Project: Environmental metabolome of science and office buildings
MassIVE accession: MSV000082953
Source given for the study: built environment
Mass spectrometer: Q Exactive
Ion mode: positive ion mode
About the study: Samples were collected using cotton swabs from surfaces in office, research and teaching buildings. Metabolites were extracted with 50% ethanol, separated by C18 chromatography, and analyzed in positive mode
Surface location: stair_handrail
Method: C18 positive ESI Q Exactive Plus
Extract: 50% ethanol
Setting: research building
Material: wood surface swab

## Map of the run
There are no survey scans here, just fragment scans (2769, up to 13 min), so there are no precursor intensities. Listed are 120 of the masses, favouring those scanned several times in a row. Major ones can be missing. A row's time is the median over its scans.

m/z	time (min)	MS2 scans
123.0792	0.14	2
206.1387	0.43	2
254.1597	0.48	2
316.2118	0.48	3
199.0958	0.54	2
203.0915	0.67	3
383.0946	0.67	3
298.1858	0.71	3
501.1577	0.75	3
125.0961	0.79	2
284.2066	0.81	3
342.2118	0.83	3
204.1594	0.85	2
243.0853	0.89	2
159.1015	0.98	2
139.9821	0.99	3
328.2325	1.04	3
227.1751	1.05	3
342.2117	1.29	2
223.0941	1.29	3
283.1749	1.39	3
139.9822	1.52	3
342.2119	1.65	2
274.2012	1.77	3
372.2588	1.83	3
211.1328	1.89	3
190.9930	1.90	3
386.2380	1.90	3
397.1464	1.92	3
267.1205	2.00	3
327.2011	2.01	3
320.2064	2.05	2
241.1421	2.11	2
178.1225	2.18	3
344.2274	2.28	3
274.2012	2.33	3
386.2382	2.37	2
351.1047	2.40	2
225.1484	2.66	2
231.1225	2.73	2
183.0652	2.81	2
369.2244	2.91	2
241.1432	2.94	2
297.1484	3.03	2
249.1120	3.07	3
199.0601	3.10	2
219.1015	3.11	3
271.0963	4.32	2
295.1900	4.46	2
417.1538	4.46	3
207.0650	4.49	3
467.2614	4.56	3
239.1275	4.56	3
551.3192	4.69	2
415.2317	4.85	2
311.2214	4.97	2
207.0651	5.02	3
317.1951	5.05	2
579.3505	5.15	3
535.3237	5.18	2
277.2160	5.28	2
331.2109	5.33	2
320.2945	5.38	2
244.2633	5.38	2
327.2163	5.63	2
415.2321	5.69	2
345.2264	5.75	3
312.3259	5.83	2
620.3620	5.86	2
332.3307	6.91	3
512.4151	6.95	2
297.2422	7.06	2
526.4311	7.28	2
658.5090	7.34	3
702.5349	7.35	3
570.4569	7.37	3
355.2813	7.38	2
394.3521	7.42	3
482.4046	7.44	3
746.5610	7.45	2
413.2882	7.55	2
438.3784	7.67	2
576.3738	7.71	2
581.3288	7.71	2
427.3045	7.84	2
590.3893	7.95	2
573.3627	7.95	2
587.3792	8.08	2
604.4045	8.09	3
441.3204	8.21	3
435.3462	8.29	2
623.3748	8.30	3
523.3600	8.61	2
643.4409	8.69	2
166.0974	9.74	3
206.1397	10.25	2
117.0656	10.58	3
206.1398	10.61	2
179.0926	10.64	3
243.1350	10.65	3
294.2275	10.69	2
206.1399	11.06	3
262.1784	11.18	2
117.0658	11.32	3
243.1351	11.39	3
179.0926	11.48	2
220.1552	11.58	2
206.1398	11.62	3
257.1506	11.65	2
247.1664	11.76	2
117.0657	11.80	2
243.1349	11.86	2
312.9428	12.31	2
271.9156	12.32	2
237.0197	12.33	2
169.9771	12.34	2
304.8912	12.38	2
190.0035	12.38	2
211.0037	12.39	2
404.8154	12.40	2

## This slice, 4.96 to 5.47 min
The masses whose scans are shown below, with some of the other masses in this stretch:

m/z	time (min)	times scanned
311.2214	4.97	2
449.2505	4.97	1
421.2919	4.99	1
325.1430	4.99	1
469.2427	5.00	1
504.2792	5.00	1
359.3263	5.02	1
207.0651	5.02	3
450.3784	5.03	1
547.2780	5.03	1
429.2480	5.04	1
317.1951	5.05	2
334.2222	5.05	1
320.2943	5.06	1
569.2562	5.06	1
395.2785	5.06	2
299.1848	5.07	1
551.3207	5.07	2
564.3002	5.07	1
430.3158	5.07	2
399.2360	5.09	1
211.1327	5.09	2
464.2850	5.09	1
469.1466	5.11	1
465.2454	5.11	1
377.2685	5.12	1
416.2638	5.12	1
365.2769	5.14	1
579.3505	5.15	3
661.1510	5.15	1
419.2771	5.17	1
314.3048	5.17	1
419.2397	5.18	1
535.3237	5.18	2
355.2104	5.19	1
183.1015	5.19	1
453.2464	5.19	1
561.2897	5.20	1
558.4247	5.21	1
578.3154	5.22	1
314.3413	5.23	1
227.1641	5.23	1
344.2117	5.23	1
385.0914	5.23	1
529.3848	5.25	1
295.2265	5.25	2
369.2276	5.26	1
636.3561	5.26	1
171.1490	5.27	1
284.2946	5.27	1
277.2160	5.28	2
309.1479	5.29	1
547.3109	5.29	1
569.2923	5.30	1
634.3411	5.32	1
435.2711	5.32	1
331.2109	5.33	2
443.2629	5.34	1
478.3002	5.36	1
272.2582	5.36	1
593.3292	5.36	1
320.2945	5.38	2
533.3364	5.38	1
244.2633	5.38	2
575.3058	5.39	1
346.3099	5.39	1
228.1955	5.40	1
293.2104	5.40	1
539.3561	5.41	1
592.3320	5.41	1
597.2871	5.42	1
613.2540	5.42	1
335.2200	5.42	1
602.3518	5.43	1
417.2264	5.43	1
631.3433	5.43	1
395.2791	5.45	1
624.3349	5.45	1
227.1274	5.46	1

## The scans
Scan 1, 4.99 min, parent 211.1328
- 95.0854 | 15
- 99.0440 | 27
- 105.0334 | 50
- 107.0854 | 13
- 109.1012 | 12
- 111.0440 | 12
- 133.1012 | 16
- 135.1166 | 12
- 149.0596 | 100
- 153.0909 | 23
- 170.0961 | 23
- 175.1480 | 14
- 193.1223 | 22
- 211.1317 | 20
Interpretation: Ion formula C12H19O3+; adduct and structure open.
Peak assignments: 211.1317 C12H19O3+ precursor; 193.1223 C12H17O2+ loss of H2O; 153.0909 C9H13O2+ loss of C3H6O; 149.0596 C9H9O2+; 135.1166 C10H15+ loss of C2H4O3; 133.1012 C10H13+ loss of C2H6O3; 111.0440 C6H7O2+; 109.1012 C8H13+; 107.0854 C8H11+; 105.0334 C7H5O+; 99.0440 C5H7O2+; 95.0854 C7H11+

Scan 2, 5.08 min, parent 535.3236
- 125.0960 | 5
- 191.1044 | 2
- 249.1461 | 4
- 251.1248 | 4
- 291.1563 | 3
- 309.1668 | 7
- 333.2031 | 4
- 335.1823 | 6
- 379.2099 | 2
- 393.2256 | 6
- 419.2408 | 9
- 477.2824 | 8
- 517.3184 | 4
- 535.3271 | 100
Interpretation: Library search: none. Tentative formulas, best first: C28H48NaO8+, score 0.11. By mass alone: 125.0960 C8H13O+.

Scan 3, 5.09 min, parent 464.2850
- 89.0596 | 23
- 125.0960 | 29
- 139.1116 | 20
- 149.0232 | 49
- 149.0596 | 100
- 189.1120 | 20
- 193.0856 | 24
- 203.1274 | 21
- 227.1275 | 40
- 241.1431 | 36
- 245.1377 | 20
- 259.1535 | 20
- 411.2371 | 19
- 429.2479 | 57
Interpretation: Tentative composition C22H42NO9+.
Peak assignments: 429.2479 C22H37O8+ loss of H2O + NH3; 411.2371 C22H35O7+ loss of 2 H2O + NH3; 259.1535 C13H23O5+; 245.1377 C12H21O5+; 241.1431 C13H21O4+; 227.1275 C12H19O4+; 203.1274 C10H19O4+; 193.0856 C11H13O3+; 189.1120 C9H17O4+; 149.0596 C9H9O2+; 149.0232 C8H5O3+; 139.1116 C9H15O+; 125.0960 C8H13O+; 89.0596 C4H9O2+

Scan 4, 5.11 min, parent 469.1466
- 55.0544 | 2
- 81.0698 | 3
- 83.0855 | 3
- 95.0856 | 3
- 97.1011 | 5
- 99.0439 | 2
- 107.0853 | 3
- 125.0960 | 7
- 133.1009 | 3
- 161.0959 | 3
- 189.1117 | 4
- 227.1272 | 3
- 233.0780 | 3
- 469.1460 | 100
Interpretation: Tentative composition C23H26NaO9+.
Peak assignments: 469.1460 C23H26NaO9+ precursor; 233.0780 C11H14NaO4+; 227.1272 C12H19O4+; 189.1117 C9H17O4+; 161.0959 C11H13O+; 133.1009 C10H13+; 125.0960 C8H13O+; 107.0853 C8H11+; 99.0439 C5H7O2+; 97.1011 C7H13+; 95.0856 C7H11+; 83.0855 C6H11+; 81.0698 C6H9+; 55.0544 C4H7+

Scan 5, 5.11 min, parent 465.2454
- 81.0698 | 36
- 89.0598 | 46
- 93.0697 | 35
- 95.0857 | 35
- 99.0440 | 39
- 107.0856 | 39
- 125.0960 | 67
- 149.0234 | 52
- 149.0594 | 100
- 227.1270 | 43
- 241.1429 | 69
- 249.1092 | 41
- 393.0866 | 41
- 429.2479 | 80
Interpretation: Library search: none. Tentative formulas, best first: C23H38NaO8+, score 0.11. By mass alone: 125.0960 C8H13O+, 107.0856 C8H11+, 99.0440 C5H7O2+, 95.0857 C7H11+, 93.0697 C7H9+, 89.0598 C4H9O2+, 81.0698 C6H9+. Possible markers: 89.0598 (polyethylene glycol unit).

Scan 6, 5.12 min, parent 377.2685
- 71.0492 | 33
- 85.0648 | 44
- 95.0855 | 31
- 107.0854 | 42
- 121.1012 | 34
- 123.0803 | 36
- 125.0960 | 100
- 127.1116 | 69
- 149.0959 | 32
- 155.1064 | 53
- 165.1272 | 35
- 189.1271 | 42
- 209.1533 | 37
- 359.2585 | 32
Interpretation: Level 4: C23H37O4+.
Peak assignments: 359.2585 C23H35O3+ loss of H2O; 209.1533 C13H21O2+; 189.1271 C13H17O+; 165.1272 C11H17O+; 155.1064 C9H15O2+; 149.0959 C10H13O+; 127.1116 C8H15O+; 125.0960 C8H13O+; 123.0803 C8H11O+; 121.1012 C9H13+; 107.0854 C8H11+; 95.0855 C7H11+; 85.0648 C5H9O+; 71.0492 C4H7O+

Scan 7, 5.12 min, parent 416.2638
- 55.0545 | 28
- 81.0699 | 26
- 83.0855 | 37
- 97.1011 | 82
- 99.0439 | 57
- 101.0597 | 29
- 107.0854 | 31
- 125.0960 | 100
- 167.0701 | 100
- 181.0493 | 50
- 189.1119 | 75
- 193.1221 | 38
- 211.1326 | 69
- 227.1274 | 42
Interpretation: C21H38NO7+; most likely C21H34O7 as [M+NH4]+. No structure assigned.
Peak assignments: 227.1274 C12H19O4+; 211.1326 C12H19O3+; 193.1221 C12H17O2+; 189.1119 C9H17O4+; 181.0493 C9H9O4+; 167.0701 C9H11O3+; 125.0960 C8H13O+; 107.0854 C8H11+; 101.0597 C5H9O2+; 99.0439 C5H7O2+; 97.1011 C7H13+; 83.0855 C6H11+; 81.0699 C6H9+; 55.0545 C4H7+

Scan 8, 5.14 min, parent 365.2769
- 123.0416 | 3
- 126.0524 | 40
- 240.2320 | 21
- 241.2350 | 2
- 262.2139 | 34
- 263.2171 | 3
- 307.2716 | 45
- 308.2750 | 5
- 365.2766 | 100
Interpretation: [M+Na]+ of C19H38N2O3; probably Lauramidopropyl betaine, CCCCCCCCCCCC(=O)NCCC[N+](C)(C)CC(=O)[O-] or a near isomer.
Peak assignments: 365.2766 C19H38N2NaO3+ precursor; 307.2716 C17H36N2NaO+ loss of C2H2O2; 262.2139 C15H29NNaO+; 240.2320 C15H30NO+; 126.0524 C4H9NNaO2+; 123.0416 C5H8NaO2+

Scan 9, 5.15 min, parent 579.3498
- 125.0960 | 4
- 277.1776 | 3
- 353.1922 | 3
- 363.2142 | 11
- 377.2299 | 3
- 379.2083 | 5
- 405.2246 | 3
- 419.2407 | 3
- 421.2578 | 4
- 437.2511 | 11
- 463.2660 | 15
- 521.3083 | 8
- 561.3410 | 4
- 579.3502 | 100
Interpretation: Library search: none. Tentative formulas, best first: C30H52NaO9+, score 0.68. The first would be C30H52O9 as [M+Na]+. Assuming C30H52NaO9+: fragment formulas: 561.3410 C30H50NaO8+, 521.3083 C27H46NaO8+, 463.2660 C24H40NaO7+, 437.2511 C22H38NaO7+, 421.2578 C24H37O6+, 419.2407 C22H36NaO6+, 405.2246 C21H34NaO6+, 379.2083 C19H32NaO6+, 377.2299 C20H34NaO5+, 363.2142 C19H32NaO5+, 353.1922 C17H30NaO6+, 277.1776 C15H26NaO3+, 125.0960 C8H13O+.

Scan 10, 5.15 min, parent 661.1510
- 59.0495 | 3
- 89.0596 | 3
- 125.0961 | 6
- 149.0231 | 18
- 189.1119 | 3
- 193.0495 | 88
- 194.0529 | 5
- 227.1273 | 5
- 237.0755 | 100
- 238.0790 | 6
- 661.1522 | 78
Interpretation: C32H30NaO14+; most likely C32H30O14 as [M+Na]+. No structure assigned.
Candidates for C32H30O14 [M+Na]+, with the chance of each: 0.46 O=C(OCCO)c1ccc(C(=O)OCCOC(=O)c2ccc(C(=O)OCCOC(=O)c3ccc(C(=O)OCCO)cc3)cc2)cc1; 0.03 O=C(OCCO)c1cccc(C(=O)OCCOC(=O)c2ccc(C(=O)OCCOC(=O)c3cccc(C(=O)OCCO)c3)cc2)c1; 0.51 something else
Peak assignments: 661.1522 C32H30NaO14+ precursor; 237.0755 C12H13O5+; 227.1273 C12H19O4+; 193.0495 C10H9O4+; 149.0231 C8H5O3+; 125.0961 C8H13O+

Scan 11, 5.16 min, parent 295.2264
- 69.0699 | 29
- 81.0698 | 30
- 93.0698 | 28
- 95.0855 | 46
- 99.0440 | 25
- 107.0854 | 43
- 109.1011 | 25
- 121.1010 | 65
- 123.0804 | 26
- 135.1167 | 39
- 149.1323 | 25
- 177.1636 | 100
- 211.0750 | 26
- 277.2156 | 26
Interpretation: Ion formula C18H31O3+; adduct and structure open.
Peak assignments: 277.2156 C18H29O2+ loss of H2O; 177.1636 C13H21+; 149.1323 C11H17+; 135.1167 C10H15+; 123.0804 C8H11O+; 121.1010 C9H13+; 109.1011 C8H13+; 107.0854 C8H11+; 99.0440 C5H7O2+; 95.0855 C7H11+; 93.0698 C7H9+; 81.0698 C6H9+; 69.0699 C5H9+

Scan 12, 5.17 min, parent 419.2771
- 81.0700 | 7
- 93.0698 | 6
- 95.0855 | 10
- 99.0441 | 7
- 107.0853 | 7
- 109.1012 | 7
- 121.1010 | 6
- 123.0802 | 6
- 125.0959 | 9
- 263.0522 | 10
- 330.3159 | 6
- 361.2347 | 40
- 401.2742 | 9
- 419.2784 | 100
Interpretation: C23H40NaO5+; most likely C23H40O5 as [M+Na]+. No structure assigned.
Candidates for C23H40O5 [M+Na]+, with the chance of each: 0.22 CC1CCC2C3(C)COC(C)(C)OC3CCC2(C)C12CCC(CO)(CCO)O2; 0.05 CC(C)C12CCC3C4(C)CCCC(C)(CO)C4C(CO)C3(O)C1OC(C)(C)O2; 0.05 CC1(C)OCC(C2(C)CCC3C4(C)CCCC(C)(C)C4C(O)C(O)C3(C)O2)O1; 0.68 something else
Peak assignments: 419.2784 C23H40NaO5+ precursor; 361.2347 C20H34NaO4+ loss of C3H6O; 125.0959 C8H13O+; 123.0802 C8H11O+; 121.1010 C9H13+; 109.1012 C8H13+; 107.0853 C8H11+; 99.0441 C5H7O2+; 95.0855 C7H11+; 93.0698 C7H9+; 81.0700 C6H9+

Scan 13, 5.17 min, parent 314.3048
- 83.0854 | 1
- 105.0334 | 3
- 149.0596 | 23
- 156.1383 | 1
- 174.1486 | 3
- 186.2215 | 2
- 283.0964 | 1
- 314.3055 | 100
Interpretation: C19H40NO2+; most likely C19H40NO2 as [M]+. No structure assigned.

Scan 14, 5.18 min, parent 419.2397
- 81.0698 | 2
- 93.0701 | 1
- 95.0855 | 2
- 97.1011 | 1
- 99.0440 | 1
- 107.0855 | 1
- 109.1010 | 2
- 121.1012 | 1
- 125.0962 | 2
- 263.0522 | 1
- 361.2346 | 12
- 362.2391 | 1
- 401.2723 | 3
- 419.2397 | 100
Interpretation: C22H36NaO6+; most likely C22H36O6 as [M+Na]+. No structure assigned.
Candidates for C22H36O6 [M+Na]+, with the chance of each: 0.07 10-Hydroxy-18-methoxybetaenone, CCC(C)C1C(C)(O)C(=O)C2(O)CC(C)(O)CC(C)C2C1(C)C(=O)C=COC; 0.06 CCC1OC(=O)C(C)C(O)C(C)C2OC3(OC1(C)C=C3C)C(C)CC2(C)OC; 0.87 something else
Peak assignments: 419.2397 C22H36NaO6+ precursor; 361.2346 C20H34NaO4+ loss of C2H2O2; 263.0522 C11H12NaO6+; 125.0962 C8H13O+; 121.1012 C9H13+; 109.1010 C8H13+; 107.0855 C8H11+; 99.0440 C5H7O2+; 97.1011 C7H13+; 95.0855 C7H11+; 93.0701 C7H9+; 81.0698 C6H9+

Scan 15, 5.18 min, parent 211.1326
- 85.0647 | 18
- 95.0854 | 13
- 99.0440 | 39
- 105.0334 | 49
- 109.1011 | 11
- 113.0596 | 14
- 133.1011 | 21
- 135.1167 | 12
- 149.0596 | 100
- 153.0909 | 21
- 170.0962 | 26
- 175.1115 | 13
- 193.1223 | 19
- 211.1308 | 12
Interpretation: Ion formula C12H19O3+; adduct and structure open.
Peak assignments: 211.1308 C12H19O3+ precursor; 193.1223 C12H17O2+ loss of H2O; 175.1115 C12H15O+ loss of 2 H2O; 153.0909 C9H13O2+ loss of C3H6O; 149.0596 C9H9O2+; 135.1167 C10H15+ loss of C2H4O3; 133.1011 C10H13+ loss of C2H6O3; 113.0596 C6H9O2+ loss of C6H10O; 109.1011 C8H13+; 105.0334 C7H5O+; 99.0440 C5H7O2+; 95.0854 C7H11+; 85.0647 C5H9O+

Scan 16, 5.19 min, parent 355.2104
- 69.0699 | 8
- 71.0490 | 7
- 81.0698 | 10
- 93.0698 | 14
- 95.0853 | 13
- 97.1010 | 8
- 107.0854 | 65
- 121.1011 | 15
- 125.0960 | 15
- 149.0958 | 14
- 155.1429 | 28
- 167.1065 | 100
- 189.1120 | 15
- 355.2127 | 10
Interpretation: C19H31O6+; most likely C19H30O6 as [M+H]+. No structure assigned.
Peak assignments: 355.2127 C19H31O6+ precursor; 189.1120 C9H17O4+; 167.1065 C10H15O2+; 155.1429 C10H19O+; 149.0958 C10H13O+; 125.0960 C8H13O+; 121.1011 C9H13+; 107.0854 C8H11+; 97.1010 C7H13+; 95.0853 C7H11+; 93.0698 C7H9+; 81.0698 C6H9+; 71.0490 C4H7O+; 69.0699 C5H9+

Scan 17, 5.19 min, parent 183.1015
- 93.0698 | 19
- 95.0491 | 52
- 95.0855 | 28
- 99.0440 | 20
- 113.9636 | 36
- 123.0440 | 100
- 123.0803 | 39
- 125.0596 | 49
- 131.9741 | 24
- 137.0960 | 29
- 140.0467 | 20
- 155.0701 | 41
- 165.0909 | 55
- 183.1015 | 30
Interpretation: Ion formula C10H15O3+; adduct and structure open.
Peak assignments: 183.1015 C10H15O3+ precursor; 165.0909 C10H13O2+ loss of H2O; 155.0701 C8H11O3+ loss of C2H4; 140.0467 C7H8O3+•; 137.0960 C9H13O+ loss of CH2O2; 125.0596 C7H9O2+ loss of C3H6O; 123.0803 C8H11O+ loss of C2H4O2; 123.0440 C7H7O2+ loss of C3H8O; 99.0440 C5H7O2+ loss of C5H8O; 95.0855 C7H11+ loss of C3H4O3; 95.0491 C6H7O+ loss of C4H8O2; 93.0698 C7H9+ loss of C3H6O3

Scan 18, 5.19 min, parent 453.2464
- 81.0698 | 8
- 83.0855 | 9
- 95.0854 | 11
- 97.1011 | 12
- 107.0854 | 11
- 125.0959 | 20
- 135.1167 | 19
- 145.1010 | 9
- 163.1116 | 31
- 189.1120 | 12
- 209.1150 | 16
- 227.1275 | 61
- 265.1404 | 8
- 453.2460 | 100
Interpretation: Tentative composition C24H37O8+. This ion alone may not settle the call.
Peak assignments: 453.2460 C24H37O8+ precursor; 227.1275 C12H19O4+; 189.1120 C9H17O4+; 163.1116 C11H15O+; 145.1010 C11H13+; 135.1167 C10H15+; 125.0959 C8H13O+; 107.0854 C8H11+; 97.1011 C7H13+; 95.0854 C7H11+; 83.0855 C6H11+; 81.0698 C6H9+

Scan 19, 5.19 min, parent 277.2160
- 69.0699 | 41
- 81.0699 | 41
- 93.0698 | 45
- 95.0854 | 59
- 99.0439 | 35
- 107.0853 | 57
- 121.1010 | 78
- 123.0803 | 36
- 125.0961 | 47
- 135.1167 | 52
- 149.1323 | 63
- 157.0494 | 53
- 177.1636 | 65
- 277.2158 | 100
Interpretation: Ion formula C18H29O2+; adduct and structure open.
Peak assignments: 277.2158 C18H29O2+ precursor; 177.1636 C13H21+; 149.1323 C11H17+; 135.1167 C10H15+; 125.0961 C8H13O+; 123.0803 C8H11O+; 121.1010 C9H13+; 107.0853 C8H11+; 99.0439 C5H7O2+; 95.0854 C7H11+; 93.0698 C7H9+; 81.0699 C6H9+; 69.0699 C5H9+

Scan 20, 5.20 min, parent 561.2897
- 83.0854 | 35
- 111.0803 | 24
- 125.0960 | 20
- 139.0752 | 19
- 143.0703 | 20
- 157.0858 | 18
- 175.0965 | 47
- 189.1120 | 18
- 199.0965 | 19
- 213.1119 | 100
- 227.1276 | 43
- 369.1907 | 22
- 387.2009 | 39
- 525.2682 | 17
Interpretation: Tentative composition C27H45O12+.
Peak assignments: 525.2682 C27H41O10+ loss of 2 H2O; 387.2009 C19H31O8+; 369.1907 C19H29O7+; 227.1276 C12H19O4+; 213.1119 C11H17O4+; 199.0965 C10H15O4+; 189.1120 C9H17O4+; 175.0965 C8H15O4+; 157.0858 C8H13O3+; 143.0703 C7H11O3+; 139.0752 C8H11O2+; 125.0960 C8H13O+; 111.0803 C7H11O+; 83.0854 C6H11+

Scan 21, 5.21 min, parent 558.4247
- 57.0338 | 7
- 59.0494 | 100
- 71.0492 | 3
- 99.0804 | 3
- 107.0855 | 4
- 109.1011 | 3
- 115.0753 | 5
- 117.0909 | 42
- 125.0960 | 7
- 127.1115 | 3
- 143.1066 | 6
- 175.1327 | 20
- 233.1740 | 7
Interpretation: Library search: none. No confident formula. By mass alone: 143.1066 C8H15O2+, 125.0960 C8H13O+, 117.0909 C6H13O2+, 59.0494 C3H7O+, 57.0338 C3H5O+.

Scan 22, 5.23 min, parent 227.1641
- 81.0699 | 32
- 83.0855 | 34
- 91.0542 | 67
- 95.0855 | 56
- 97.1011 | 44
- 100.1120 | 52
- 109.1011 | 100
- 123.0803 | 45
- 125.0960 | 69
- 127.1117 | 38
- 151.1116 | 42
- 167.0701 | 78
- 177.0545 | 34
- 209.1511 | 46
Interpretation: C13H23O3+; most likely C13H22O3 as [M+H]+. No structure assigned.
Peak assignments: 151.1116 C10H15O+ loss of C3H8O2; 127.1117 C8H15O+; 125.0960 C8H13O+; 123.0803 C8H11O+; 109.1011 C8H13+; 97.1011 C7H13+; 95.0855 C7H11+; 91.0542 C7H7+; 83.0855 C6H11+; 81.0699 C6H9+

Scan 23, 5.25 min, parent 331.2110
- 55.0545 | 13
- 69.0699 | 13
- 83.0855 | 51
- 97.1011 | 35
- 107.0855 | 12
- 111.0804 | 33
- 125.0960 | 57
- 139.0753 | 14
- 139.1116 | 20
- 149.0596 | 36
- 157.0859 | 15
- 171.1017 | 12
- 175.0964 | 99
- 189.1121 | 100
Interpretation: C17H31O6+; most likely C17H30O6 as [M+H]+. No structure assigned.
Peak assignments: 189.1121 C9H17O4+; 175.0964 C8H15O4+; 171.1017 C9H15O3+; 157.0859 C8H13O3+; 149.0596 C9H9O2+; 139.1116 C9H15O+; 139.0753 C8H11O2+; 125.0960 C8H13O+; 111.0804 C7H11O+; 107.0855 C8H11+; 97.1011 C7H13+; 83.0855 C6H11+; 69.0699 C5H9+; 55.0545 C4H7+

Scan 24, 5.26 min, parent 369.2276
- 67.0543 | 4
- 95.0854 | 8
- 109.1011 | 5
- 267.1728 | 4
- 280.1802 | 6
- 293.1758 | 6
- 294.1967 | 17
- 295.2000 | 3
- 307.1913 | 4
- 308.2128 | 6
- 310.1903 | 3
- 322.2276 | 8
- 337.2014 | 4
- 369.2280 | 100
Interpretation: Tentative composition C20H33O6+. This scan alone may not settle the call.

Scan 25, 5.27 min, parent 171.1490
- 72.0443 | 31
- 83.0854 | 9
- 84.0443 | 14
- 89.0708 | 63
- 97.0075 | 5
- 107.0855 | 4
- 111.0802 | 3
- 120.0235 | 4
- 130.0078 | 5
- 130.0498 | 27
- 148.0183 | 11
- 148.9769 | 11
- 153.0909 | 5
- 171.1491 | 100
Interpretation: C9H19N2O+; most likely C9H18N2O as [M+H]+. No structure assigned.
Candidates for C9H18N2O [M+H]+, with the chance of each: 0.14 3-Cyclohexyl-1,1-dimethylurea, CN(C)C(=O)NC1CCCCC1; 0.86 something else
Peak assignments: 171.1491 C9H19N2O+ precursor; 111.0802 C7H11O+ loss of C2H8N2; 107.0855 C8H11+; 89.0708 C3H9N2O+ loss of C6H10; 84.0443 C4H6NO+ loss of C5H13N; 83.0854 C6H11+ loss of C3H8N2O; 72.0443 C3H6NO+ loss of C6H13N

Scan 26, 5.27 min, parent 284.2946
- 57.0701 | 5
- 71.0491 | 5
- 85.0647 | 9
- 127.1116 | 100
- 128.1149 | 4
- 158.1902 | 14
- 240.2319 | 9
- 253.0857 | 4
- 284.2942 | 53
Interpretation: C18H38NO+; most likely C18H37NO as [M+H]+. No structure assigned.
Peak assignments: 284.2942 C18H38NO+ precursor; 240.2319 C15H30NO+ loss of C3H8; 158.1902 C10H24N+; 127.1116 C8H15O+; 85.0647 C5H9O+; 71.0491 C4H7O+; 57.0701 C4H9+

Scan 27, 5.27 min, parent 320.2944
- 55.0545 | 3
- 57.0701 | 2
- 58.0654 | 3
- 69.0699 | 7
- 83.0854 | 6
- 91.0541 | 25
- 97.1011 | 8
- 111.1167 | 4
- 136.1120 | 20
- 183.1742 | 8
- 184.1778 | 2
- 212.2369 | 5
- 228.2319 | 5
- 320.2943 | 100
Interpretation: Ion formula C21H38NO+; adduct and structure open.
Candidates for C21H38NO [M]+, with the chance of each: 0.10 benzyl-(2-hydroxydodecyl)-dimethylazanium, CCCCCCCCCCC(O)C[N+](C)(C)Cc1ccccc1; 0.06 CCCCCCCCCCCC(O)[N+](C)(C)Cc1ccccc1 (in silico); 0.84 something else
Peak assignments: 320.2943 C21H38NO+ precursor; 228.2319 C14H30NO+ loss of C7H8; 212.2369 C14H30N+; 183.1742 C12H23O+; 136.1120 C9H14N+; 111.1167 C8H15+; 97.1011 C7H13+; 91.0541 C7H7+; 83.0854 C6H11+; 69.0699 C5H9+; 58.0654 C3H8N+; 57.0701 C4H9+; 55.0545 C4H7+

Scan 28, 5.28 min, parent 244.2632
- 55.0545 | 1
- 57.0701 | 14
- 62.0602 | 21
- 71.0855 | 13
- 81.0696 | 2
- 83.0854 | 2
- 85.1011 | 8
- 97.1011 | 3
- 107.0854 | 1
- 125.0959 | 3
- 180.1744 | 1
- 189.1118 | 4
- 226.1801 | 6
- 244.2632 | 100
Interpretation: C15H34NO+; most likely C15H33NO as [M+H]+. No structure assigned.
Candidates for C15H33NO [M+H]+, with the chance of each: 0.23 2-(tridecan-2-ylamino)ethanol, CCCCCCCCCCCC(C)NCCO; 0.77 something else
Peak assignments: 244.2632 C15H34NO+ precursor; 97.1011 C7H13+; 85.1011 C6H13+; 83.0854 C6H11+; 81.0696 C6H9+; 71.0855 C5H11+; 62.0602 C2H8NO+; 57.0701 C4H9+; 55.0545 C4H7+

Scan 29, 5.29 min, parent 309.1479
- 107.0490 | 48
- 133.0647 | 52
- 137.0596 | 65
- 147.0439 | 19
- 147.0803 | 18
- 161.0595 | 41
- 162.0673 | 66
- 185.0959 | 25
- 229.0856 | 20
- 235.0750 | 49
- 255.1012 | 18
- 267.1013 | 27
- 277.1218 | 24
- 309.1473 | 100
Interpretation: Ion formula C20H21O3+; adduct and structure open.
Peak assignments: 309.1473 C20H21O3+ precursor; 277.1218 C19H17O2+ loss of CH4O; 267.1013 C17H15O3+ loss of C3H6; 255.1012 C16H15O3+ loss of C4H6; 235.0750 C16H11O2+ loss of C4H10O; 229.0856 C14H13O3+ loss of C6H8; 185.0959 C13H13O+; 162.0673 C10H10O2+•; 161.0595 C10H9O2+; 147.0803 C10H11O+; 147.0439 C9H7O2+; 137.0596 C8H9O2+; 133.0647 C9H9O+; 107.0490 C7H7O+

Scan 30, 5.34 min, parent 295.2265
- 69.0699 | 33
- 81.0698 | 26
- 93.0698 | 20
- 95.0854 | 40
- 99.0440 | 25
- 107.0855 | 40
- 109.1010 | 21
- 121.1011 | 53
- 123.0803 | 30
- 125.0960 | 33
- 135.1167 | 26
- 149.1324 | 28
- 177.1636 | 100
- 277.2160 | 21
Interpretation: C18H31O3+; most likely C18H30O3 as [M+H]+. No structure assigned.
Peak assignments: 277.2160 C18H29O2+ loss of H2O; 177.1636 C13H21+; 149.1324 C11H17+; 135.1167 C10H15+; 125.0960 C8H13O+; 123.0803 C8H11O+; 121.1011 C9H13+; 109.1010 C8H13+; 107.0855 C8H11+; 99.0440 C5H7O2+; 95.0854 C7H11+; 93.0698 C7H9+; 81.0698 C6H9+; 69.0699 C5H9+

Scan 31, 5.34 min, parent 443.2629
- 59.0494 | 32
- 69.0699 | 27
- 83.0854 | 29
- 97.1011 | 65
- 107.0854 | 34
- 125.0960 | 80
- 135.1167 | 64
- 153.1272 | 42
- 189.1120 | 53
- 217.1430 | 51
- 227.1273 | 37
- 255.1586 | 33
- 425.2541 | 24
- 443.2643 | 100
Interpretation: Ion formula C23H39O8+; adduct and structure open. May be an in-source fragment.
Peak assignments: 443.2643 C23H39O8+ precursor; 425.2541 C23H37O7+ loss of H2O; 255.1586 C14H23O4+; 227.1273 C12H19O4+; 217.1430 C11H21O4+; 189.1120 C9H17O4+; 153.1272 C10H17O+; 135.1167 C10H15+; 125.0960 C8H13O+; 107.0854 C8H11+; 97.1011 C7H13+; 83.0854 C6H11+; 69.0699 C5H9+; 59.0494 C3H7O+

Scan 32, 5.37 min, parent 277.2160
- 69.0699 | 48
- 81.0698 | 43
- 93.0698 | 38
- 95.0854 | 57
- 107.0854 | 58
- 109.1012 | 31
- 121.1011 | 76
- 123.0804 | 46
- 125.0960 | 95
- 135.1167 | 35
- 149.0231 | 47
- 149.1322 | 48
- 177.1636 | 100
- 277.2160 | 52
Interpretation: Elutes with scan 30, and together they fit one molecule, C18H30O3, as [M+H]+ there and [M+H-H2O]+ here. The ion is then C18H29O2+.
Peak assignments: 277.2160 C18H29O2+ precursor; 177.1636 C13H21+; 149.1322 C11H17+; 135.1167 C10H15+; 125.0960 C8H13O+; 123.0804 C8H11O+; 121.1011 C9H13+; 109.1012 C8H13+; 107.0854 C8H11+; 95.0854 C7H11+; 93.0698 C7H9+; 81.0698 C6H9+; 69.0699 C5H9+

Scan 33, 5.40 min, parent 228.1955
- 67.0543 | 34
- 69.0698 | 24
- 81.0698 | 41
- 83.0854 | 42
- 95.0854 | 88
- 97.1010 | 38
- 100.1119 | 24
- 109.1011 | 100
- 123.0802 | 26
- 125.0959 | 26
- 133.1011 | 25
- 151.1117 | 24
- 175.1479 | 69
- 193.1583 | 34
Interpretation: Ion formula C13H26NO2+; adduct and structure open.
Peak assignments: 193.1583 C13H21O+ loss of H2O + NH3; 175.1479 C13H19+ loss of 2 H2O + NH3; 151.1117 C10H15O+; 133.1011 C10H13+; 125.0959 C8H13O+; 123.0802 C8H11O+; 109.1011 C8H13+; 100.1119 C6H14N+; 97.1010 C7H13+; 95.0854 C7H11+; 83.0854 C6H11+; 81.0698 C6H9+; 69.0698 C5H9+; 67.0543 C5H7+

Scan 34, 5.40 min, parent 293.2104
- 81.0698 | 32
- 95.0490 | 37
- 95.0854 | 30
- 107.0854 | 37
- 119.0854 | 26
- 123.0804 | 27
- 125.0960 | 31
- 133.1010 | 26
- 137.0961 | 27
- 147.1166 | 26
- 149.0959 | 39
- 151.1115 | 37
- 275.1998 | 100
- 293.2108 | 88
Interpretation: Ion formula C18H29O3+; adduct and structure open.
Peak assignments: 293.2108 C18H29O3+ precursor; 275.1998 C18H27O2+ loss of H2O; 151.1115 C10H15O+; 149.0959 C10H13O+; 147.1166 C11H15+; 137.0961 C9H13O+; 133.1010 C10H13+; 125.0960 C8H13O+; 123.0804 C8H11O+; 119.0854 C9H11+; 107.0854 C8H11+; 95.0854 C7H11+; 95.0490 C6H7O+; 81.0698 C6H9+

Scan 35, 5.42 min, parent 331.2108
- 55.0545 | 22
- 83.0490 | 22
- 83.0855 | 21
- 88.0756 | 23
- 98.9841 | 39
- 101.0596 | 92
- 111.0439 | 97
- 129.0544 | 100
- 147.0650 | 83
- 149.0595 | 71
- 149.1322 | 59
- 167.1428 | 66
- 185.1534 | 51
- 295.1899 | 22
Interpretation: C17H31O6+; most likely C17H30O6 as [M+H]+. No structure assigned.
Candidates for C17H30O6 [M+H]+, with the chance of each: 0.08 O=C(O)CCCCCCCCCCOC(=O)CCCCC(=O)O (in silico); 0.03 CCCCCCCCC(CC(=O)O)OC(=O)CCCCC(=O)O (in silico); 0.89 something else
Peak assignments: 295.1899 C17H27O4+ loss of 2 H2O; 185.1534 C11H21O2+; 167.1428 C11H19O+; 149.1322 C11H17+; 149.0595 C9H9O2+; 147.0650 C6H11O4+; 129.0544 C6H9O3+; 111.0439 C6H7O2+; 101.0596 C5H9O2+; 83.0855 C6H11+; 83.0490 C5H7O+; 55.0545 C4H7+

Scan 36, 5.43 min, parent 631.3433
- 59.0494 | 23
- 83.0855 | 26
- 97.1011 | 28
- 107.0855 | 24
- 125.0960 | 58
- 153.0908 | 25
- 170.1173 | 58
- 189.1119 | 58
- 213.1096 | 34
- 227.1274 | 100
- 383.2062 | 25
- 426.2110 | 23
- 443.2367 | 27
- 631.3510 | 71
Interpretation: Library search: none. Tentative formulas, best first: C30H51N2O12+, score 0.55. Assuming C30H51N2O12+: assigned ions: 426.2110 C21H32NO8+, 383.2062 C20H31O7+, 227.1274 C12H19O4+, 189.1119 C9H17O4+, 170.1173 C9H16NO2+, 153.0908 C9H13O2+, 125.0960 C8H13O+, 107.0855 C8H11+, 97.1011 C7H13+, 83.0855 C6H11+, 59.0494 C3H7O+.

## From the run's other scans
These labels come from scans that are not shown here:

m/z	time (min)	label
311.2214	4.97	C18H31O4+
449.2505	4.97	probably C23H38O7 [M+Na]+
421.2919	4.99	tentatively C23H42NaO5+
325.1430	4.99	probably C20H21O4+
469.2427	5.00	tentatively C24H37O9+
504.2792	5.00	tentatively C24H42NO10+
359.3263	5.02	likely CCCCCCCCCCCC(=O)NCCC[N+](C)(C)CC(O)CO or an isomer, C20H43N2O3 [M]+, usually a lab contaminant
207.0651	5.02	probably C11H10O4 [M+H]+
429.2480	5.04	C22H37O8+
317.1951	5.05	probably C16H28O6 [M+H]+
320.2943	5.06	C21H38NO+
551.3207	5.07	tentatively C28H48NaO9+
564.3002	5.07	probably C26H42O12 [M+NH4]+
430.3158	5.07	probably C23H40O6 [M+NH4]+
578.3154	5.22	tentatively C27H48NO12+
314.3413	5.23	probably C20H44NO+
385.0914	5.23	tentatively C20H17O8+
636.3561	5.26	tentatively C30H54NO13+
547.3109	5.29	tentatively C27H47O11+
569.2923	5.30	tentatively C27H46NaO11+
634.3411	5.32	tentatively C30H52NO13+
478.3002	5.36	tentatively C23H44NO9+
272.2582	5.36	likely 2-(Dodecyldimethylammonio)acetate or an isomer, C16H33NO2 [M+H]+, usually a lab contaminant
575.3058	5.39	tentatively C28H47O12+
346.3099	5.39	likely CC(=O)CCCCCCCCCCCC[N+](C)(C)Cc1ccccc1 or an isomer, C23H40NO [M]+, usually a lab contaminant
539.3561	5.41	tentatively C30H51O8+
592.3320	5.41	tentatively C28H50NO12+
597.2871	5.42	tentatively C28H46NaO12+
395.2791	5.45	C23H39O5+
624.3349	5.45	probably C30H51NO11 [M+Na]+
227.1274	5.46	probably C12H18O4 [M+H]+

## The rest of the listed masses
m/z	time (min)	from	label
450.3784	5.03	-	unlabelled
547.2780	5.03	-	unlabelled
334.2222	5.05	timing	probably [M+NH4]+ of the molecule that gives 317.1951 (C16H28O6)
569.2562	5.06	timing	probably [M+Na]+ of the molecule that gives 564.3002 (C26H42O12)
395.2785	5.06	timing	probably [M+H-H2O]+ of the molecule that gives 430.3158 (C23H40O6)
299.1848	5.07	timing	probably [M+H-H2O]+ of the molecule that gives 317.1951 (C16H28O6)
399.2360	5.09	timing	probably [M+H]+ of the molecule that gives 416.2638 (C21H34O7)
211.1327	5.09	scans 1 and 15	C12H19O3+
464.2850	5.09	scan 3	tentatively C22H42NO9+
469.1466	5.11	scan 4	tentatively C23H26NaO9+
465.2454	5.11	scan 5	unlabelled
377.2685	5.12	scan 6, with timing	probably [M+H-2H2O]+ of the molecule that gives 430.3158 (C23H40O6)
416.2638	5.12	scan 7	probably C21H34O7 [M+NH4]+
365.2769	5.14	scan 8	likely Lauramidopropyl betaine or an isomer, C19H38N2O3 [M+Na]+, usually a lab contaminant
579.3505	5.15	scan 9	unlabelled
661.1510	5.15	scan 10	probably C32H30O14 [M+Na]+
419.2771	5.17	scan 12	probably C23H40O5 [M+Na]+
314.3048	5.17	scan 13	probably C19H40NO2 [M]+
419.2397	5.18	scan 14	probably C22H36O6 [M+Na]+
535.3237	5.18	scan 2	unlabelled
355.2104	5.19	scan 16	probably C19H30O6 [M+H]+
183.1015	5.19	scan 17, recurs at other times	C10H15O3+ (perhaps background, or a peak's tail)
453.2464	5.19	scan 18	tentatively C24H37O8+
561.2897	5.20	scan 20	tentatively C27H45O12+
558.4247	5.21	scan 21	unlabelled
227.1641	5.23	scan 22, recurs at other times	probably C13H22O3 [M+H]+ (perhaps background, or a peak's tail)
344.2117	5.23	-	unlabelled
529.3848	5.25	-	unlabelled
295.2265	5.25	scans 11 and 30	probably C18H30O3 [M+H]+
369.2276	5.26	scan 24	tentatively C20H33O6+
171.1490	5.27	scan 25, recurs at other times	probably C9H18N2O [M+H]+ (perhaps background, or a peak's tail)
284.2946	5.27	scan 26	probably C18H37NO [M+H]+
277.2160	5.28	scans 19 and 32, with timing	probably [M+H-H2O]+ of the molecule that gives 295.2265 (C18H30O3)
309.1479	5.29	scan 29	C20H21O3+
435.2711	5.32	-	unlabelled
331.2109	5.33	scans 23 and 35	probably C17H30O6 [M+H]+
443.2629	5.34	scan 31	C23H39O8+
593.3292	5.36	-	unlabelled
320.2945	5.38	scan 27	C21H38NO+
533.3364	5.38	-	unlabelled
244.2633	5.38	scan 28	probably C15H33NO [M+H]+
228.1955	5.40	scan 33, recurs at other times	C13H26NO2+ (perhaps background, or a peak's tail)
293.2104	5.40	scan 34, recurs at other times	C18H29O3+ (perhaps background, or a peak's tail)
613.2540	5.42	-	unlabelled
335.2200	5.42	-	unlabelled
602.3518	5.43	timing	probably [M+H]+ of the molecule that gives 624.3349 (C30H51NO11)
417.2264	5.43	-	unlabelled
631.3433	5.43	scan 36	unlabelled

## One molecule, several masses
- At 5.05 min, 3 masses probably come from one molecule, C16H28O6: 317.1951 [M+H]+, 334.2222 [M+NH4]+ and 299.1848 [M+H-H2O]+.
- At 5.07 min, 2 masses probably come from one molecule, C26H42O12: 564.3002 [M+NH4]+ and 569.2562 [M+Na]+.
- At 5.07 min, 3 masses probably come from one molecule, C23H40O6: 430.3158 [M+NH4]+, 395.2785 [M+H-H2O]+ and 377.2685 [M+H-2H2O]+.
- At 5.12 min, 2 masses probably come from one molecule, C21H34O7: 416.2638 [M+NH4]+ and 399.2360 [M+H]+.
- At 5.25 min, 2 masses probably come from one molecule, C18H30O3: 295.2265 [M+H]+ and 277.2160 [M+H-H2O]+.
- At 5.45 min, 2 masses probably come from one molecule, C30H51NO11: 624.3349 [M+Na]+ and 602.3518 [M+H]+.